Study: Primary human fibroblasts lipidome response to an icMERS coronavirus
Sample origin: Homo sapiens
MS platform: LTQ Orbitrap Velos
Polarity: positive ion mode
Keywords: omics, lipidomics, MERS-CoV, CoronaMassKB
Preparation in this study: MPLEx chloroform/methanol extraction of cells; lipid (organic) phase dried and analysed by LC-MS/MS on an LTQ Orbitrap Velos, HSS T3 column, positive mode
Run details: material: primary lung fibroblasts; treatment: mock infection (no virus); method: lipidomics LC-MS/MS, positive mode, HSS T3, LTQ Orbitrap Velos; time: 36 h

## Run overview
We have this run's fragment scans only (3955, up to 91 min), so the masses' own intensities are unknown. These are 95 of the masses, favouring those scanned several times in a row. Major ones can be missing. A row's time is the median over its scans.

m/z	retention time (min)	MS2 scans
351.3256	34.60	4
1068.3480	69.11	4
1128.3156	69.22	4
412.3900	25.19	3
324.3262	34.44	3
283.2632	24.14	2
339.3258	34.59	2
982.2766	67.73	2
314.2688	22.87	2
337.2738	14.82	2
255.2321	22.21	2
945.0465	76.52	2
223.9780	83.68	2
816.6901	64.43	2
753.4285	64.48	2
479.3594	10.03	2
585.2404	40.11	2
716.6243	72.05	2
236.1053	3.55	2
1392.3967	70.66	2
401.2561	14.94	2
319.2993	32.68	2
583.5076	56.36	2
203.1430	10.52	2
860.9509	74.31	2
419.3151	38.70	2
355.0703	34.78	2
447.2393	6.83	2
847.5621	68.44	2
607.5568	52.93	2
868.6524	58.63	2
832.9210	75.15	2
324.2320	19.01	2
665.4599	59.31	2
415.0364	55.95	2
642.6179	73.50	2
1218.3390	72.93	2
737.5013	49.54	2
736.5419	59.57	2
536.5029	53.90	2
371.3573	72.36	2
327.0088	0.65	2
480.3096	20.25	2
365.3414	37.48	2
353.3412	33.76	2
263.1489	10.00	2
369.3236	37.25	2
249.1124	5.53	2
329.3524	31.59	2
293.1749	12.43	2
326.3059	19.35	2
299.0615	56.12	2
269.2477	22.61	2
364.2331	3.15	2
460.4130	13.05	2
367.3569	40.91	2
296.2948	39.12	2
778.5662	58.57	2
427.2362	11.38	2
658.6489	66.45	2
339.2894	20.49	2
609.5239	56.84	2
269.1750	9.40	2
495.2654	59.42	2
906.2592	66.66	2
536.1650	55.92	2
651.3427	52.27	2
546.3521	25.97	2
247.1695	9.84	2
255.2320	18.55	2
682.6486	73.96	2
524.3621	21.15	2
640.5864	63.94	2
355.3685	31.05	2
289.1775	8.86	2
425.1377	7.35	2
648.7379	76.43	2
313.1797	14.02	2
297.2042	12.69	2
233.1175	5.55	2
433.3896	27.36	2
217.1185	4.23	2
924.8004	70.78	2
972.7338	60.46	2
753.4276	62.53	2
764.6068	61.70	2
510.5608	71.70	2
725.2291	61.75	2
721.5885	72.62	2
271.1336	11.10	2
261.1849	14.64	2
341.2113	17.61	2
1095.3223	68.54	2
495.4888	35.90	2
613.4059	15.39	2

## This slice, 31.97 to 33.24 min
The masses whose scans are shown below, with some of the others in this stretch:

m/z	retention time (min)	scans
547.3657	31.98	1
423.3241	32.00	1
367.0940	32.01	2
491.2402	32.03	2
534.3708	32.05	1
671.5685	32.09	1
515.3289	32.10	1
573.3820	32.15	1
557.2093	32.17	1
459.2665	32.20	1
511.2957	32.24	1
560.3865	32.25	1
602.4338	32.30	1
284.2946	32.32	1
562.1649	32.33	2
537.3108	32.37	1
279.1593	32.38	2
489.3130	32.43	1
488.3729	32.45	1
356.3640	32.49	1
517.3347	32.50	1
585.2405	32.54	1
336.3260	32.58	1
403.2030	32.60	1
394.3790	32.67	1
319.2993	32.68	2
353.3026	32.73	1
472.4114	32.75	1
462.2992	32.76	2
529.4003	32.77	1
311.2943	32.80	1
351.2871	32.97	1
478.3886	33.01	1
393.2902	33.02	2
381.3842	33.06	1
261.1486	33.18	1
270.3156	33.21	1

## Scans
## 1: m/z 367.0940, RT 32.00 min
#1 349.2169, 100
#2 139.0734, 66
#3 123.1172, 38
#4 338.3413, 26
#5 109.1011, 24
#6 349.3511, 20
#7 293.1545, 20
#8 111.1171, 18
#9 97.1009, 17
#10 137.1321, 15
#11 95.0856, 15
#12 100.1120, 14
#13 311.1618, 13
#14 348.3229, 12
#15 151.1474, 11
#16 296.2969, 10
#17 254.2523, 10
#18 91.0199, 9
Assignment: Fragments with one fitting formula: 137.1321 C10H17+, 123.1172 C9H15+, 111.1171 C8H15+, 109.1011 C8H13+, 100.1120 C6H14N+, 97.1009 C7H13+, 95.0856 C7H11+.

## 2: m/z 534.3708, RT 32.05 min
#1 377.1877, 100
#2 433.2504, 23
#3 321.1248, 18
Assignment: Tentative formulas, best first: C31H53NO4P+ 0.80. The first would be C31H52NO4P as [M+H]+. If C31H53NO4P+: peaks explained: 433.2504 C25H38O4P+, 377.1877 C21H30O4P+, 321.1248 C17H22O4P+.

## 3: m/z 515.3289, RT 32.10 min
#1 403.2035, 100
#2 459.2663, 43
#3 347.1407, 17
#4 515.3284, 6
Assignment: Likely formula C31H47O4P ([M+H]+, ion C31H48O4P+).
Fragment ions: 347.1407 C19H24O4P+ | 403.2035 C23H32O4P+ | 459.2663 C27H40O4P+ | 515.3284 C31H48O4P+ (precursor)

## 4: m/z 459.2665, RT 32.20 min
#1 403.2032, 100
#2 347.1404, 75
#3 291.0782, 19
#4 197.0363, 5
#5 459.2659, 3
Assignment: Ion formula probably C27H40O4P+.
Fragment ions: 197.0363 C9H10O3P+ | 291.0782 C15H16O4P+ | 347.1404 C19H24O4P+ | 403.2032 C23H32O4P+ | 459.2659 C27H40O4P+ (precursor)

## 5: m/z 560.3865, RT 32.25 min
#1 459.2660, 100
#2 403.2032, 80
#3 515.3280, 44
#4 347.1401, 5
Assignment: Neutral losses: C2H7N to 515.3280. Tentative formulas, best first: C33H55NO4P+ 0.57. The first would be C33H54NO4P as [M+H]+. If C33H55NO4P+: fragment formulas: 515.3280 C31H48O4P+, 459.2660 C27H40O4P+, 403.2032 C23H32O4P+, 347.1401 C19H24O4P+.

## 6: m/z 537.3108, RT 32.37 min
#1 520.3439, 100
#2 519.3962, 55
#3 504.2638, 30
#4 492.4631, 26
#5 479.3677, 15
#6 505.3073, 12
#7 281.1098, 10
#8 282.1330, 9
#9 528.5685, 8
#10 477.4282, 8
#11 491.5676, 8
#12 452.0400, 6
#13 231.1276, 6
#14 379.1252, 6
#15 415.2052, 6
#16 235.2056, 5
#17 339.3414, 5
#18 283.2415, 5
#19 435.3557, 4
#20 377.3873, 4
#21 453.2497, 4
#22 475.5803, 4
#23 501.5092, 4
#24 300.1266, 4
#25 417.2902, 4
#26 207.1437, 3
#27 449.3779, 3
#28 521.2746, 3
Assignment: Ion formula probably C31H47NaO4P+. This ion alone may not settle the call.

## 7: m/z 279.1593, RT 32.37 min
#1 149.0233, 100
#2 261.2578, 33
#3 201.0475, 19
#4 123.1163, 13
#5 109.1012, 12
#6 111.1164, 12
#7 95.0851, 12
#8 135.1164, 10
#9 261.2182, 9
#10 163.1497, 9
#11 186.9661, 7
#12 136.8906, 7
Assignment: Likely formula C16H22O4 ([M+H]+, ion C16H23O4+).
Fragment ions: 95.0851 C7H11+ | 109.1012 C8H13+ | 111.1164 C8H15+ | 123.1163 C9H15+ | 135.1164 C10H15+ | 149.0233 C8H5O3+
Chance of each structure for C16H22O4 [M+H]+: Dibutyl phthalate, CCCCOC(=O)c1ccccc1C(=O)OCCCC (17%) | Diisobutyl phthalate, CC(C)COC(=O)c1ccccc1C(=O)OCC(C)C (4%) | not listed (79%)

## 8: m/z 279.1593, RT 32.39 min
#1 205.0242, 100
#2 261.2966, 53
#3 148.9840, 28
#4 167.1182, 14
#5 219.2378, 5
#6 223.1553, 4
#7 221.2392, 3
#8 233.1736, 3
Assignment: Composition C16H23O4+; not identified further. This scan alone may not settle the call. Some main peaks are unassigned, so the spectrum may be mixed.

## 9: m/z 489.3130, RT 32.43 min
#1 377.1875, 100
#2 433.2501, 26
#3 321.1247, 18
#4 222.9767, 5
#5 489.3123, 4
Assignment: Likely formula C29H45O4P ([M+H]+, ion C29H46O4P+).
Fragment ions: 321.1247 C17H22O4P+ | 377.1875 C21H30O4P+ | 433.2501 C25H38O4P+ | 489.3123 C29H46O4P+ (precursor)
Chance of each structure for C29H45O4P [M+H]+: bis(2,4-ditert-butylphenyl) methyl phosphate, COP(=O)(Oc1ccc(C(C)(C)C)cc1C(C)(C)C)Oc1ccc(C(C)(C)C)cc1C(C)(C)C (20%) | not listed (80%)

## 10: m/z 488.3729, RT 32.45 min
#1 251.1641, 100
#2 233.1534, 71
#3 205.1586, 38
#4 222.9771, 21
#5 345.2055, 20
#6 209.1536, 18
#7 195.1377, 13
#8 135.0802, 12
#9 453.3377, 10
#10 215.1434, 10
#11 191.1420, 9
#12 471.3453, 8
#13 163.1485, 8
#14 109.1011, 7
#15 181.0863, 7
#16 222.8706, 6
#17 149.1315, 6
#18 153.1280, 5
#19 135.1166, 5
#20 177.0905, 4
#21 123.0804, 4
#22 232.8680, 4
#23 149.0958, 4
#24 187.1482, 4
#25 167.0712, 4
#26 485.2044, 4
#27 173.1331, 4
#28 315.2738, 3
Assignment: Composition C30H50NO4+; not identified further.
Fragment ions: 109.1011 C8H13+ | 123.0804 C8H11O+ | 135.0802 C9H11O+ | 135.1166 C10H15+ | 149.1315 C11H17+ | 153.1280 C10H17O+ | 163.1485 C12H19+ | 177.0905 C11H13O2+ | 181.0863 C10H13O3+ | 191.1420 C13H19O+ | 195.1377 C12H19O2+ | 205.1586 C14H21O+ | 209.1536 C13H21O2+ | 215.1434 C15H19O+ | 233.1534 C15H21O2+ | 251.1641 C15H23O3+ | 345.2055 C21H29O4+ | 453.3377 C30H45O3+ | 471.3453 C30H47O4+

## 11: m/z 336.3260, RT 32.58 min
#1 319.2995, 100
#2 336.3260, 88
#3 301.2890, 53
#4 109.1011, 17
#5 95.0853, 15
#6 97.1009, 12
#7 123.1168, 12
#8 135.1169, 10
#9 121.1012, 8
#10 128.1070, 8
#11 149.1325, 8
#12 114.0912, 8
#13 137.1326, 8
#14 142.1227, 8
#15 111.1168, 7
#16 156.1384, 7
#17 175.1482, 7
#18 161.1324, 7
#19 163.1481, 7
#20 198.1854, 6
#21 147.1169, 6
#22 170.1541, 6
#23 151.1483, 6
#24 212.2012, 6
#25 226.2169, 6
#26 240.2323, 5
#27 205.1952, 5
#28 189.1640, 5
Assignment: Composition C22H42NO+; not identified further.
Fragment ions: 95.0853 C7H11+ | 97.1009 C7H13+ | 109.1011 C8H13+ | 111.1168 C8H15+ | 114.0912 C6H12NO+ | 121.1012 C9H13+ | 123.1168 C9H15+ | 128.1070 C7H14NO+ | 135.1169 C10H15+ | 137.1326 C10H17+ | 142.1227 C8H16NO+ | 147.1169 C11H15+ | 149.1325 C11H17+ | 151.1483 C11H19+ | 156.1384 C9H18NO+ | 161.1324 C12H17+ | 163.1481 C12H19+ | 170.1541 C10H20NO+ | 175.1482 C13H19+ | 198.1854 C12H24NO+ | 205.1952 C15H25+ | 212.2012 C13H26NO+ | 226.2169 C14H28NO+ | 240.2323 C15H30NO+ | 301.2890 C22H37+ | 319.2995 C22H39O+ | 336.3260 C22H42NO+ (precursor)

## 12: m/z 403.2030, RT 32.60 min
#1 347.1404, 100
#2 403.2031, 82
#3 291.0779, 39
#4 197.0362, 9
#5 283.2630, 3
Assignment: Ion formula probably C23H32O4P+.
Fragment ions: 197.0362 C9H10O3P+ | 291.0779 C15H16O4P+ | 347.1404 C19H24O4P+ | 403.2031 C23H32O4P+ (precursor)
Chance of each structure for C23H31O4P [M+H]+: Cc1cc2c(c(C(C)(C)C)c1)OP(=O)(O)Oc1c(cc(C)cc1C(C)(C)C)C2 (16%) | not listed (84%)

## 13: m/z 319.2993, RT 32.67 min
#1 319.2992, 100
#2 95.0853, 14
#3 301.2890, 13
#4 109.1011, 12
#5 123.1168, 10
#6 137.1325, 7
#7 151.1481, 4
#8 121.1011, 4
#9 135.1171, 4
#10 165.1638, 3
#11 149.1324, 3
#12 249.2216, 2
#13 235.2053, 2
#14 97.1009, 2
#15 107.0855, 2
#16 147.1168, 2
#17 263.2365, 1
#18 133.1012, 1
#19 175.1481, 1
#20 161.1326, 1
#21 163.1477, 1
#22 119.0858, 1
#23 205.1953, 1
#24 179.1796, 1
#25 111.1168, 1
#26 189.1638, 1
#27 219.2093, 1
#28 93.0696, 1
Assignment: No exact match. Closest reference: FA 18:2 ([M+H-H2O]+ 263.2369), shifted by +56.0626 (+C4H8). Ion formula C22H39O+. Suggests C4H8 more (longer chain). The scaffold is a hypothesis.
Fragment ions: 93.0696 C7H9+ | 95.0853 C7H11+ | 97.1009 C7H13+ | 107.0855 C8H11+ | 109.1011 C8H13+ | 111.1168 C8H15+ | 119.0858 C9H11+ | 121.1011 C9H13+ | 123.1168 C9H15+ | 133.1012 C10H13+ | 135.1171 C10H15+ | 137.1325 C10H17+ | 147.1168 C11H15+ | 149.1324 C11H17+ | 151.1481 C11H19+ | 161.1326 C12H17+ | 163.1477 C12H19+ | 165.1638 C12H21+ | 175.1481 C13H19+ | 179.1796 C13H23+ | 189.1638 C14H21+ | 205.1953 C15H25+ | 235.2053 C16H27O+ | 263.2365 C18H31O+ | 301.2890 C22H37+ | 319.2992 C22H39O+ (precursor)

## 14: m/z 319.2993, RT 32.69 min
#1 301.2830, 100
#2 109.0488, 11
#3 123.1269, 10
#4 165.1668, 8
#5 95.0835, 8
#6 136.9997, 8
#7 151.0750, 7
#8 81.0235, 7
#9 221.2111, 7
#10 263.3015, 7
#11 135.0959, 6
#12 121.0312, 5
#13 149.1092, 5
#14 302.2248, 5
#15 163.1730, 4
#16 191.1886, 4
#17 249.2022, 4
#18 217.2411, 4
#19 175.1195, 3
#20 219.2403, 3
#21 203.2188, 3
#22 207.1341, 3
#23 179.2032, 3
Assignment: Ion formula probably C22H39O+. This scan alone may not settle the call. Some main peaks are unassigned, so the spectrum may be mixed.

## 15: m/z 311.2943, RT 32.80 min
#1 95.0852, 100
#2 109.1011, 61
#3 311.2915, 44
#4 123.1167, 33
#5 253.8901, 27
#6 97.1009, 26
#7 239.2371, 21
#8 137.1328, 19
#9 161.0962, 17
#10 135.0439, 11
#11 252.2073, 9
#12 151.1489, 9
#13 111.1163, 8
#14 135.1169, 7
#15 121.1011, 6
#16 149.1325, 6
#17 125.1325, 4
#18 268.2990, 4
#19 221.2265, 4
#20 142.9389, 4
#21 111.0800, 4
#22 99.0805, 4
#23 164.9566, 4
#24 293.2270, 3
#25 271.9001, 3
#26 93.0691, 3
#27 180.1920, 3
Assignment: Composition C20H39O2+; not identified further.
Fragment ions: 95.0852 C7H11+ | 97.1009 C7H13+ | 109.1011 C8H13+ | 111.0800 C7H11O+ | 111.1163 C8H15+ | 121.1011 C9H13+ | 123.1167 C9H15+ | 125.1325 C9H17+ | 135.1169 C10H15+ | 137.1328 C10H17+ | 149.1325 C11H17+ | 151.1489 C11H19+ | 221.2265 C16H29+ | 239.2371 C16H31O+ | 311.2915 C20H39O2+ (precursor)

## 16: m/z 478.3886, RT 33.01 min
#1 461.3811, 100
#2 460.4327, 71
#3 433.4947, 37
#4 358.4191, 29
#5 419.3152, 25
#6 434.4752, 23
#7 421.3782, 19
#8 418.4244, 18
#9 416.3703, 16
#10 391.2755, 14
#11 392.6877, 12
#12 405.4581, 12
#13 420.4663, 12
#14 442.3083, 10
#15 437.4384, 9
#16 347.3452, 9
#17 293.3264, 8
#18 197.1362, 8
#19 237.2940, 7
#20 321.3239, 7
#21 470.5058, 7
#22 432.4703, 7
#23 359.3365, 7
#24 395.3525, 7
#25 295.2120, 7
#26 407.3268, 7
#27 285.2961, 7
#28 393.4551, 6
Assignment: Ion formula probably C29H52NO4+. Some main peaks are unassigned, so the spectrum may be mixed.

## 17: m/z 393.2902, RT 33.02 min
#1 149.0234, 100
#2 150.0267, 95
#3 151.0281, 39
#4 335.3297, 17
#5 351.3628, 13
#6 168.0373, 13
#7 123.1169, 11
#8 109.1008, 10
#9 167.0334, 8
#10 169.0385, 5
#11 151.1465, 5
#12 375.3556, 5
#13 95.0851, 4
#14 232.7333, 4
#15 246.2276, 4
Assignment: Fragments with one fitting formula: 123.1169 C9H15+, 109.1008 C8H13+.

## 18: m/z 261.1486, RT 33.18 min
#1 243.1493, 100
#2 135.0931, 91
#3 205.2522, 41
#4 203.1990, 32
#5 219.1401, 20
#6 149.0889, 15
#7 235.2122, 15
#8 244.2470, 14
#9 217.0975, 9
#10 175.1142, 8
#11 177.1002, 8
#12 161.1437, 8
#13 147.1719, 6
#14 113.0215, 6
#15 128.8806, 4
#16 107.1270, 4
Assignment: Ion formula probably C16H21O3+. This scan alone may not settle the call. Some main peaks are unassigned, so the spectrum may be mixed.

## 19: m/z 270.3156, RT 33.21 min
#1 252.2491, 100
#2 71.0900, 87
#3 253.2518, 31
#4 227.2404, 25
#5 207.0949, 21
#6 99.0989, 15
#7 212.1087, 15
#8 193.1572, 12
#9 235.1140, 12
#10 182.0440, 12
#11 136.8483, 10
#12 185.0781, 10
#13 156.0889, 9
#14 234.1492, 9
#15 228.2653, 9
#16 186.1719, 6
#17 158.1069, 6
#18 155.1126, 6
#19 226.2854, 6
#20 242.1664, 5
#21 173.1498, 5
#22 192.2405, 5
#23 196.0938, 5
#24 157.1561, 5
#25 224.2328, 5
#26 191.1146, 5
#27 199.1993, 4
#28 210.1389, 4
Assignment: Ion formula probably C18H40N+. Some main peaks are unassigned, so the spectrum may be mixed.

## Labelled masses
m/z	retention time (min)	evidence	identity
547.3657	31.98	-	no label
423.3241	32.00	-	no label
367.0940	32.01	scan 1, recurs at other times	no label (perhaps background, or a peak's tail)
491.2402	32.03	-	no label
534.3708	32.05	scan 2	no label
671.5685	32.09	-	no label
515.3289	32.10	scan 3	probably C31H47O4P [M+H]+
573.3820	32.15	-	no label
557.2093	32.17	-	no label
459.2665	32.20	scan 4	tentatively C27H40O4P+
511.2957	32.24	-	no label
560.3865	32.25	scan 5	no label
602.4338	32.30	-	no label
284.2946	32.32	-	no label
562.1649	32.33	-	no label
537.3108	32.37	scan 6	tentatively C31H47NaO4P+
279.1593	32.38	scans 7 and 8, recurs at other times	probably C16H22O4 [M+H]+ (perhaps background, or a peak's tail)
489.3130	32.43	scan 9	probably C29H45O4P [M+H]+
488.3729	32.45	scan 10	C30H50NO4+
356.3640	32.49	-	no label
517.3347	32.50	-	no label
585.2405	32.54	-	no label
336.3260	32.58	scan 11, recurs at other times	C22H42NO+ (perhaps background, or a peak's tail)
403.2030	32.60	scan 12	tentatively C23H32O4P+
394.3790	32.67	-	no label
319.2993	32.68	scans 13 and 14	C22H39O+
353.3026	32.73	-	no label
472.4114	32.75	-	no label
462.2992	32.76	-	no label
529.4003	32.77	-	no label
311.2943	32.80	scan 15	C20H39O2+
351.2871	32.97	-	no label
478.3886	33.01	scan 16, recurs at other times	tentatively C29H52NO4+ (the spectrum may be mixed) (perhaps background, or a peak's tail)
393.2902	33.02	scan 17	no label
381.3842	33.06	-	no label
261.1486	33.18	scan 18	tentatively C16H21O3+ (the spectrum may be mixed)
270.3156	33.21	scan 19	tentatively C18H40N+ (the spectrum may be mixed)